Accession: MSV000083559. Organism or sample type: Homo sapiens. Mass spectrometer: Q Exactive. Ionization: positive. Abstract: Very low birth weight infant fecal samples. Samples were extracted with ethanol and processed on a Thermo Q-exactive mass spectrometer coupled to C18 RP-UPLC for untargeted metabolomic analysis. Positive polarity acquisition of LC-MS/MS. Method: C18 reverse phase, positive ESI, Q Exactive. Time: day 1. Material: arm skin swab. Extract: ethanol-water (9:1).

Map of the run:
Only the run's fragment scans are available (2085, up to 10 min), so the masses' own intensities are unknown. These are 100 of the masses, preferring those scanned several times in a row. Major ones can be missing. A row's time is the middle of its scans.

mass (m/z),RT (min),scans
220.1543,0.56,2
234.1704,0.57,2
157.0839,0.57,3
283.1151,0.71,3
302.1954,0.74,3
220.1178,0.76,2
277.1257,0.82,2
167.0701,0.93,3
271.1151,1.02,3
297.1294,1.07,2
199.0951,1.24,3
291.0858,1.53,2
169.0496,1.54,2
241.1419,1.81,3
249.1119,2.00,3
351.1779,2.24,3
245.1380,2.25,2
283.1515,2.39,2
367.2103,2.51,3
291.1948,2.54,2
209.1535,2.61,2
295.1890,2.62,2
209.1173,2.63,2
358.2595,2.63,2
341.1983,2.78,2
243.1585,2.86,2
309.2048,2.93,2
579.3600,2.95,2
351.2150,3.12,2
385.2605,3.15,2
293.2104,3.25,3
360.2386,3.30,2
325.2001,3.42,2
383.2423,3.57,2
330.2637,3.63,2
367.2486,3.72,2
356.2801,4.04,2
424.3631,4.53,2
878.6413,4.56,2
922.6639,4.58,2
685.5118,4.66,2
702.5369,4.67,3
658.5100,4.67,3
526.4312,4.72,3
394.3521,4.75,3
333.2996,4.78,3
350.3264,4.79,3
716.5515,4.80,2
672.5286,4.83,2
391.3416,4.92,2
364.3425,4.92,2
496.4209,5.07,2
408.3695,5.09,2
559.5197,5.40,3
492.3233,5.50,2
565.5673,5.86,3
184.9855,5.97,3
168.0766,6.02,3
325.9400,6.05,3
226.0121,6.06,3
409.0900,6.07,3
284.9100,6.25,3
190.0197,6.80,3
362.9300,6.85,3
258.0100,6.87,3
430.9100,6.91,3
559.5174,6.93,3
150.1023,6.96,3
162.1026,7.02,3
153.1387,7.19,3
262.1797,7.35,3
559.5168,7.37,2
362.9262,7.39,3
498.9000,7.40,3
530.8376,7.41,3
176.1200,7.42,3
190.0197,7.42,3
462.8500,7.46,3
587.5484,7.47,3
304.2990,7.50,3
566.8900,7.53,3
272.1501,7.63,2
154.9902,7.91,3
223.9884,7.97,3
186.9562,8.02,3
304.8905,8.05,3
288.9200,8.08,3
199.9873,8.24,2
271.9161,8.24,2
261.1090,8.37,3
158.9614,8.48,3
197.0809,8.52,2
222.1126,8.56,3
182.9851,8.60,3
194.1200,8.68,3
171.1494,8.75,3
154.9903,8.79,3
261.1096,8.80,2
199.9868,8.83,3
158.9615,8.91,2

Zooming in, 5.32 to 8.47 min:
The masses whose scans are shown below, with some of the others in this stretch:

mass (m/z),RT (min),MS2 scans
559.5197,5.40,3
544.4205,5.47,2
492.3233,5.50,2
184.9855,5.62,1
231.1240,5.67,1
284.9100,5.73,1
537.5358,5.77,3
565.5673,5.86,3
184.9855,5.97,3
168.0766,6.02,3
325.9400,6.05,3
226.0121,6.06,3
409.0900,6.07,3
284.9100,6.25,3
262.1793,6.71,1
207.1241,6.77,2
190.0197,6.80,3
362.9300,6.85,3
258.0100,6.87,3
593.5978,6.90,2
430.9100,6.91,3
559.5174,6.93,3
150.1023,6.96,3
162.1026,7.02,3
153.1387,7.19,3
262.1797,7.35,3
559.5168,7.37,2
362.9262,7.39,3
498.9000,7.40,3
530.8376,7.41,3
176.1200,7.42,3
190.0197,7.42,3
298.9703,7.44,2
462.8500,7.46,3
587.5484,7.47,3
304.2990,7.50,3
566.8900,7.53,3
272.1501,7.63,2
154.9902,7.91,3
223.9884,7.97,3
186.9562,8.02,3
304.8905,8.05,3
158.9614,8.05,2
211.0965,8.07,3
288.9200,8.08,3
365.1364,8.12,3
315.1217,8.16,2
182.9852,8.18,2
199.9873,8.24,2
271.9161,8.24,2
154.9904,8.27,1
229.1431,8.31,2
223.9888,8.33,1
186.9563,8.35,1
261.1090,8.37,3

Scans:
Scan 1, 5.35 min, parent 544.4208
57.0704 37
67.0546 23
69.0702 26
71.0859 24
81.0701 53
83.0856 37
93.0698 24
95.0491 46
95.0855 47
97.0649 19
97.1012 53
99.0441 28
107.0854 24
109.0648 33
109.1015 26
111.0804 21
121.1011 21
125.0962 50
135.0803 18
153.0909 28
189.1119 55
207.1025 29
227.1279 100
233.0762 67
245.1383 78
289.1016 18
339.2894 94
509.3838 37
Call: Tentative composition C30H58NO7+.
Peak formulas, by exact mass: 509.3838 C30H53O6+ (loss of H2O + NH3) | 339.2894 C21H39O3+ | 245.1383 C12H21O5+ | 227.1279 C12H19O4+ | 207.1025 C12H15O3+ | 189.1119 C9H17O4+ | 153.0909 C9H13O2+ | 135.0803 C9H11O+ | 111.0804 C7H11O+ | 109.1015 C8H13+ | 109.0648 C7H9O+ | 107.0854 C8H11+ | 99.0441 C5H7O2+ | 97.1012 C7H13+ | 97.0649 C6H9O+ | 95.0855 C7H11+ | 95.0491 C6H7O+ | 93.0698 C7H9+ | 83.0856 C6H11+ | 81.0701 C6H9+ | 71.0859 C5H11+ | 69.0702 C5H9+ | 67.0546 C5H7+ | 57.0704 C4H9+

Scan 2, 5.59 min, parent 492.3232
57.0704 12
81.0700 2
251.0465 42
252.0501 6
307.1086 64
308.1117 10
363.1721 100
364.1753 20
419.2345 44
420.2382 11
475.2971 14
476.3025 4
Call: Tentatively bis(2,4-ditert-butylphenyl) hydrogen phosphate, CC(C)(C)c1ccc(OP(=O)(O)Oc2ccc(C(C)(C)C)cc2C(C)(C)C)c(C(C)(C)C)c1 (C28H43O4P, [M+NH4]+). Class: Organic phosphoric acids and derivatives.
Chance of each structure for C28H43O4P [M+NH4]+: bis(2,4-ditert-butylphenyl) hydrogen phosphate, CC(C)(C)c1ccc(OP(=O)(O)Oc2ccc(C(C)(C)C)cc2C(C)(C)C)c(C(C)(C)C)c1 0.64 | bis(2,6-ditert-butylphenyl) hydrogen phosphate, CC(C)(C)c1cccc(C(C)(C)C)c1OP(=O)(O)Oc1c(C(C)(C)C)cccc1C(C)(C)C 0.04 | bis(3,5-ditert-butylphenyl) hydrogen phosphate, CC(C)(C)c1cc(OP(=O)(O)Oc2cc(C(C)(C)C)cc(C(C)(C)C)c2)cc(C(C)(C)C)c1 0.03 | not listed 0.29
Peak formulas, by exact mass: 475.2971 C28H44O4P+ (loss of NH3) | 419.2345 C24H36O4P+ (loss of C4H11N) | 363.1721 C20H28O4P+ | 307.1086 C16H20O4P+ | 251.0465 C12H12O4P+ | 57.0704 C4H9+

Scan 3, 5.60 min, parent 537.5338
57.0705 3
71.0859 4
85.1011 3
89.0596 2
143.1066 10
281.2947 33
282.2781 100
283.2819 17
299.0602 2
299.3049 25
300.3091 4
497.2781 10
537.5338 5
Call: [M+H]+ of C34H68N2O2; a weak lead is N-[2-(hexadecanoylamino)ethyl]hexadecanamide, CCCCCCCCCCCCCCCC(=O)NCCNC(=O)CCCCCCCCCCCCCCC or something close to it. Class: Fatty Acyls.
Peak formulas, by exact mass: 537.5338 C34H69N2O2+ precursor | 299.3049 C18H39N2O+ | 282.2781 C18H36NO+ | 281.2947 C18H37N2+ | 143.1066 C8H15O2+

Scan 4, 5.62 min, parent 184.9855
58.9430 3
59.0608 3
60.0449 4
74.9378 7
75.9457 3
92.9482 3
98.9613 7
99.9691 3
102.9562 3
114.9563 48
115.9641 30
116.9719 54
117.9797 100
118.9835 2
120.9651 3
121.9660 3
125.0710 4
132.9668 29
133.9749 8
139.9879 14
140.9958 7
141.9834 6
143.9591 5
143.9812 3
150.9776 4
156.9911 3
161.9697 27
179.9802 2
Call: Likely inorganic or metal-containing ion.

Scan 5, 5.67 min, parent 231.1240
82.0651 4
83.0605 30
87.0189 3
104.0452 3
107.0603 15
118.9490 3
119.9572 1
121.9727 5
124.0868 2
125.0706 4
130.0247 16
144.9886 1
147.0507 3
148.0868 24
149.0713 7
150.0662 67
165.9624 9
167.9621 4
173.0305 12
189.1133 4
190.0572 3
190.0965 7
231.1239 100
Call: Likely formula C12H14N4O ([M+H]+, ion C12H15N4O+). A better scan would help confirm this.
Peak formulas, by exact mass: 231.1239 C12H15N4O+ precursor | 190.0965 C10H12N3O+ (loss of C2H3N) | 189.1133 C10H13N4+ (loss of C2H2O) | 150.0662 C7H8N3O+ (loss of C5H7N) | 149.0713 C8H9N2O+ (loss of C4H6N2) | 148.0868 C8H10N3+ (loss of C4H5NO) | 125.0706 C6H9N2O+ | 107.0603 C6H7N2+ | 83.0605 C4H7N2+ | 82.0651 C5H8N+

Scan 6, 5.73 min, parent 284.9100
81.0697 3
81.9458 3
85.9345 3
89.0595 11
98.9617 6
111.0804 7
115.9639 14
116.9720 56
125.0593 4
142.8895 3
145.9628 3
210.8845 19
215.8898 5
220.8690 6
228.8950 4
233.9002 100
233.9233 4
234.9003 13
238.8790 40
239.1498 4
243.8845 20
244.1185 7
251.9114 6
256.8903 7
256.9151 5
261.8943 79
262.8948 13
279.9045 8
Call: Likely inorganic or metal-containing ion.

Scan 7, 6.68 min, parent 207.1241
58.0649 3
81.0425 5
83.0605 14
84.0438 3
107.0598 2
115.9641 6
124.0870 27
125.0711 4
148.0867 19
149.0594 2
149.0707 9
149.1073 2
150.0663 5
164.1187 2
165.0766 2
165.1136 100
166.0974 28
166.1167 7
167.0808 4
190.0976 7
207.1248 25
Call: The ion is C10H15N4O+.
Peak formulas, by exact mass: 207.1248 C10H15N4O+ precursor | 190.0976 C10H12N3O+ (loss of NH3) | 166.0974 C8H12N3O+ (loss of C2H3N) | 165.1136 C8H13N4+ (loss of C2H2O) | 150.0663 C7H8N3O+ (loss of C3H7N) | 149.0707 C8H9N2O+ (loss of C2H6N2) | 148.0867 C8H10N3+ (loss of C2H5NO) | 125.0711 C6H9N2O+ (loss of C4H6N2) | 124.0870 C6H10N3+ (loss of C4H5NO) | 83.0605 C4H7N2+

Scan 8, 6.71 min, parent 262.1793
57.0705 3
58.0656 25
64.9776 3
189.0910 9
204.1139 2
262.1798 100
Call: The ion is C16H24NO2+.
Peak formulas, by exact mass: 262.1798 C16H24NO2+ precursor | 189.0910 C12H13O2+ (loss of C4H11N) | 58.0656 C3H8N+ | 57.0705 C4H9+

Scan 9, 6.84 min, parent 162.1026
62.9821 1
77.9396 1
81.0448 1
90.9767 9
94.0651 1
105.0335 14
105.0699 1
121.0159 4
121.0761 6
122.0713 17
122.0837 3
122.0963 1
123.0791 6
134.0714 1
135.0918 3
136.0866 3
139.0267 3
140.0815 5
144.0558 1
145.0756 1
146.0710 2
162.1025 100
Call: The ion is C9H12N3+.
Peak formulas, by exact mass: 162.1025 C9H12N3+ precursor | 146.0710 C8H8N3+ (loss of CH4) | 145.0756 C9H9N2+ (loss of NH3) | 136.0866 C7H10N3+ (loss of C2H2) | 135.0918 C8H11N2+ (loss of HCN) | 134.0714 C7H8N3+ (loss of C2H4) | 122.0963 C8H12N+ (loss of CN2) | 122.0837 C7H10N2+• | 122.0713 C6H8N3+ (loss of C3H4) | 121.0761 C7H9N2+ (loss of C2H3N) | 94.0651 C6H8N+ (loss of C3H4N2)

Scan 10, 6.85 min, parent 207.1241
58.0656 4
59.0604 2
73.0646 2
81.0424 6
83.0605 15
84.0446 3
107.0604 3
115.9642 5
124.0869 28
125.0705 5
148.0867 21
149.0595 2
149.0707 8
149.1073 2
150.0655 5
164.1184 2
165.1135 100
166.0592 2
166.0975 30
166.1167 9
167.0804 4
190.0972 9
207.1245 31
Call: Likely formula C10H14N4O ([M+H]+, ion C10H15N4O+).
Peak formulas, by exact mass: 207.1245 C10H15N4O+ precursor | 190.0972 C10H12N3O+ (loss of NH3) | 166.0975 C8H12N3O+ (loss of C2H3N) | 165.1135 C8H13N4+ (loss of C2H2O) | 150.0655 C7H8N3O+ (loss of C3H7N) | 149.0707 C8H9N2O+ (loss of C2H6N2) | 148.0867 C8H10N3+ (loss of C2H5NO) | 125.0705 C6H9N2O+ (loss of C4H6N2) | 124.0869 C6H10N3+ (loss of C4H5NO) | 83.0605 C4H7N2+

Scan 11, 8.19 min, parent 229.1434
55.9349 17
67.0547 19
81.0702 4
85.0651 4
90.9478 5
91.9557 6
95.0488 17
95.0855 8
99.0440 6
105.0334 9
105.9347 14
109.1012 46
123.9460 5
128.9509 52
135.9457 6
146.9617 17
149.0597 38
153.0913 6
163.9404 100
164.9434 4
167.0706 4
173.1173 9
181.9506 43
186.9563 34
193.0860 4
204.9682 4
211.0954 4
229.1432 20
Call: Tentative composition C12H21O4+. Another ion of the same compound would help confirm this. Much of the strong signal is not assigned to this ion.

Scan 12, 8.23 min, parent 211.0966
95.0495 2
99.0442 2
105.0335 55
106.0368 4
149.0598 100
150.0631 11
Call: [M+H]+ of C11H14O4; a weak lead is 2-(2-Hydroxyethoxy)ethyl benzoate, O=C(OCCOCCO)c1ccccc1 or something close to it. Class: Benzene and substituted derivatives.
Chance of each structure for C11H14O4 [M+H]+: 2-(2-Hydroxyethoxy)ethyl benzoate, O=C(OCCOCCO)c1ccccc1 0.45 | not listed 0.55
Peak formulas, by exact mass: 149.0598 C9H9O2+ (loss of C2H6O2) | 105.0335 C7H5O+

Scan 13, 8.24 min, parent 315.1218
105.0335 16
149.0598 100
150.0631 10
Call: Likely Diethylene glycol dibenzoate, O=C(OCCOCCOC(=O)c1ccccc1)c1ccccc1 (C18H18O5, [M+H]+).
Chance of each structure for C18H18O5 [M+H]+: Diethylene glycol dibenzoate, O=C(OCCOCCOC(=O)c1ccccc1)c1ccccc1 0.84 | not listed 0.16
Peak formulas, by exact mass: 149.0598 C9H9O2+ | 105.0335 C7H5O+ benzoyl

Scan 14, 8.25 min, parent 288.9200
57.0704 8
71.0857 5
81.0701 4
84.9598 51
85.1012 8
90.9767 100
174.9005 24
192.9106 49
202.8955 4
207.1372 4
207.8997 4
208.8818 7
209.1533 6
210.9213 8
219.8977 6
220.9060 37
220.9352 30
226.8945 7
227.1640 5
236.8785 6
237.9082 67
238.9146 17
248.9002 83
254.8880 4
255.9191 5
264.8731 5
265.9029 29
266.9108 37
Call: Likely inorganic or metal-containing ion.

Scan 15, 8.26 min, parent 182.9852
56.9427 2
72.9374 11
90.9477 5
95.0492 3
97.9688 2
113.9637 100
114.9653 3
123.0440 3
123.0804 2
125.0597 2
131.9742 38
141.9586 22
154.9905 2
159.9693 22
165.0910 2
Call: Likely inorganic or metal-containing ion.

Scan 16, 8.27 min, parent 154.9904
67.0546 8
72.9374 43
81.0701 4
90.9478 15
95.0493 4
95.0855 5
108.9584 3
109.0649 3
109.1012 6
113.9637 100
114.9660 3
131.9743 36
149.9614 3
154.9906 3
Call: Likely inorganic or metal-containing ion.

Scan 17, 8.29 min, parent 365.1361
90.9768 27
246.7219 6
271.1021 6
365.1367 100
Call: The ion is C20H22NaO5+. Another ion of the same compound would help confirm this.

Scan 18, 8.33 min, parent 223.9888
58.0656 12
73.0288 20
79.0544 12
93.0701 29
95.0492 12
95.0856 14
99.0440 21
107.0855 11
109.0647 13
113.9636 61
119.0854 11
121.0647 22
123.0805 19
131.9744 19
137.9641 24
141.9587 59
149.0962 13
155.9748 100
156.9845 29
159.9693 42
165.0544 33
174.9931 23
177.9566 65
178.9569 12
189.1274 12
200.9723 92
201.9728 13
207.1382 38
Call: Likely inorganic or metal-containing ion.

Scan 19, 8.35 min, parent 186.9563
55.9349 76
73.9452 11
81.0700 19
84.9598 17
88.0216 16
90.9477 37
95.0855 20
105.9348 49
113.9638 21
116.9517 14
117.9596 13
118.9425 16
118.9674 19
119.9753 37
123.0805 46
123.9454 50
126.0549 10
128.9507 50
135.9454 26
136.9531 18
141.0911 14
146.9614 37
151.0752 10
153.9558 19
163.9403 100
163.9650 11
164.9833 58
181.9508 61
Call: Likely inorganic or metal-containing ion.

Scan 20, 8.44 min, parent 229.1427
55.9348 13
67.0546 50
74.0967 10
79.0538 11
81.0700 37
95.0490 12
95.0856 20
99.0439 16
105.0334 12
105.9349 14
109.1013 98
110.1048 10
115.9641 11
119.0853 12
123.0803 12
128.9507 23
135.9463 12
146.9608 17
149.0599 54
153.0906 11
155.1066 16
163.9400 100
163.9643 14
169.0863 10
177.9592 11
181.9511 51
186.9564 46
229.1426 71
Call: Tentative composition C12H21O4+.
Peak formulas, by exact mass: 229.1426 C12H21O4+ precursor | 169.0863 C9H13O3+ (loss of C3H8O) | 155.1066 C9H15O2+ (loss of C3H6O2) | 153.0906 C9H13O2+ (loss of C3H8O2) | 149.0599 C9H9O2+ | 119.0853 C9H11+ | 109.1013 C8H13+ | 105.0334 C7H5O+ | 99.0439 C5H7O2+ | 95.0856 C7H11+ | 95.0490 C6H7O+ | 81.0700 C6H9+ | 79.0538 C6H7+ | 67.0546 C5H7+

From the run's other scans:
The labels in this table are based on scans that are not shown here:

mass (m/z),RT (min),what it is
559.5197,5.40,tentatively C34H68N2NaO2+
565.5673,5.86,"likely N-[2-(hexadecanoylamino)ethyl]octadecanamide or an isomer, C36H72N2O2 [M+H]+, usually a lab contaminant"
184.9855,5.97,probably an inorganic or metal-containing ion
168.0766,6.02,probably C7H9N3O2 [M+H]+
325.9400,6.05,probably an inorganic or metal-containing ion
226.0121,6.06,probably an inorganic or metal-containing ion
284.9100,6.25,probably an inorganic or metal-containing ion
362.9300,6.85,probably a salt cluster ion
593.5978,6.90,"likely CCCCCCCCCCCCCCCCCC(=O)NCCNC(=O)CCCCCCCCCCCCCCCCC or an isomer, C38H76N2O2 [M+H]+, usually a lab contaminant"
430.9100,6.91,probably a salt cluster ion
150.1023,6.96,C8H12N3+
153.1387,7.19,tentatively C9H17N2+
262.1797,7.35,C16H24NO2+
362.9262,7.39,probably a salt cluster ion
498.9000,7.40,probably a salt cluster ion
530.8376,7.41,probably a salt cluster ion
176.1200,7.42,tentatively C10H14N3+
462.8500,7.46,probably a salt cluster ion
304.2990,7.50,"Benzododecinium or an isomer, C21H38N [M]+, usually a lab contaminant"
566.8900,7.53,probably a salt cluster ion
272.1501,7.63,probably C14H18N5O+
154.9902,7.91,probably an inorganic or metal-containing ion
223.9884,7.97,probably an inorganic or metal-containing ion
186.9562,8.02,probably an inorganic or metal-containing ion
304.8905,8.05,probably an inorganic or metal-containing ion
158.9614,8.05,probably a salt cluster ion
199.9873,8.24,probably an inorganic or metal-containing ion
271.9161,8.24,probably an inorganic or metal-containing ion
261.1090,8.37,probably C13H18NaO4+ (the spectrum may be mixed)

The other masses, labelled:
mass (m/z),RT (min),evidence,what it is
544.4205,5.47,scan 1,tentatively C30H58NO7+
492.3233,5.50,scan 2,"tentatively bis(2,4-ditert-butylphenyl) hydrogen phosphate, C28H43O4P [M+NH4]+, usually a lab contaminant"
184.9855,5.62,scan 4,probably an inorganic or metal-containing ion
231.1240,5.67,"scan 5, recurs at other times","probably C12H14N4O [M+H]+ (perhaps background, or a peak's tail)"
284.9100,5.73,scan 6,probably an inorganic or metal-containing ion
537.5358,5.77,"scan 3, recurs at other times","tentatively N-[2-(hexadecanoylamino)ethyl]hexadecanamide or an isomer, C34H68N2O2 [M+H]+, usually a lab contaminant (perhaps background, or a peak's tail)"
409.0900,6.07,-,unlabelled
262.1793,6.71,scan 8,C16H24NO2+
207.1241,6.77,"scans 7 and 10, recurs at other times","probably C10H14N4O [M+H]+ (perhaps background, or a peak's tail)"
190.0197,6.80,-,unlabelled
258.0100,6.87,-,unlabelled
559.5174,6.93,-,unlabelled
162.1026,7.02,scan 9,C9H12N3+
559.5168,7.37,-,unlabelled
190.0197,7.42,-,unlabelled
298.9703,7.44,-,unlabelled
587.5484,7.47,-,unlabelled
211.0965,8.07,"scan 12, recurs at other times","tentatively 2-(2-Hydroxyethoxy)ethyl benzoate or an isomer, C11H14O4 [M+H]+, usually a lab contaminant (perhaps background, or a peak's tail)"
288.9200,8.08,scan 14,probably an inorganic or metal-containing ion
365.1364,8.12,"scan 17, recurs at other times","probably C20H22NaO5+ (perhaps background, or a peak's tail)"
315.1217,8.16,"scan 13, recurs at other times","likely Diethylene glycol dibenzoate, C18H18O5 [M+H]+, usually a lab contaminant (perhaps background, or a peak's tail)"
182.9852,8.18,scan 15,probably an inorganic or metal-containing ion
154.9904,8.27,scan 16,probably an inorganic or metal-containing ion
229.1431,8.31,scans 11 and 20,tentatively C12H21O4+ (the spectrum may be mixed)
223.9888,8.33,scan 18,probably an inorganic or metal-containing ion
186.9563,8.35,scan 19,probably an inorganic or metal-containing ion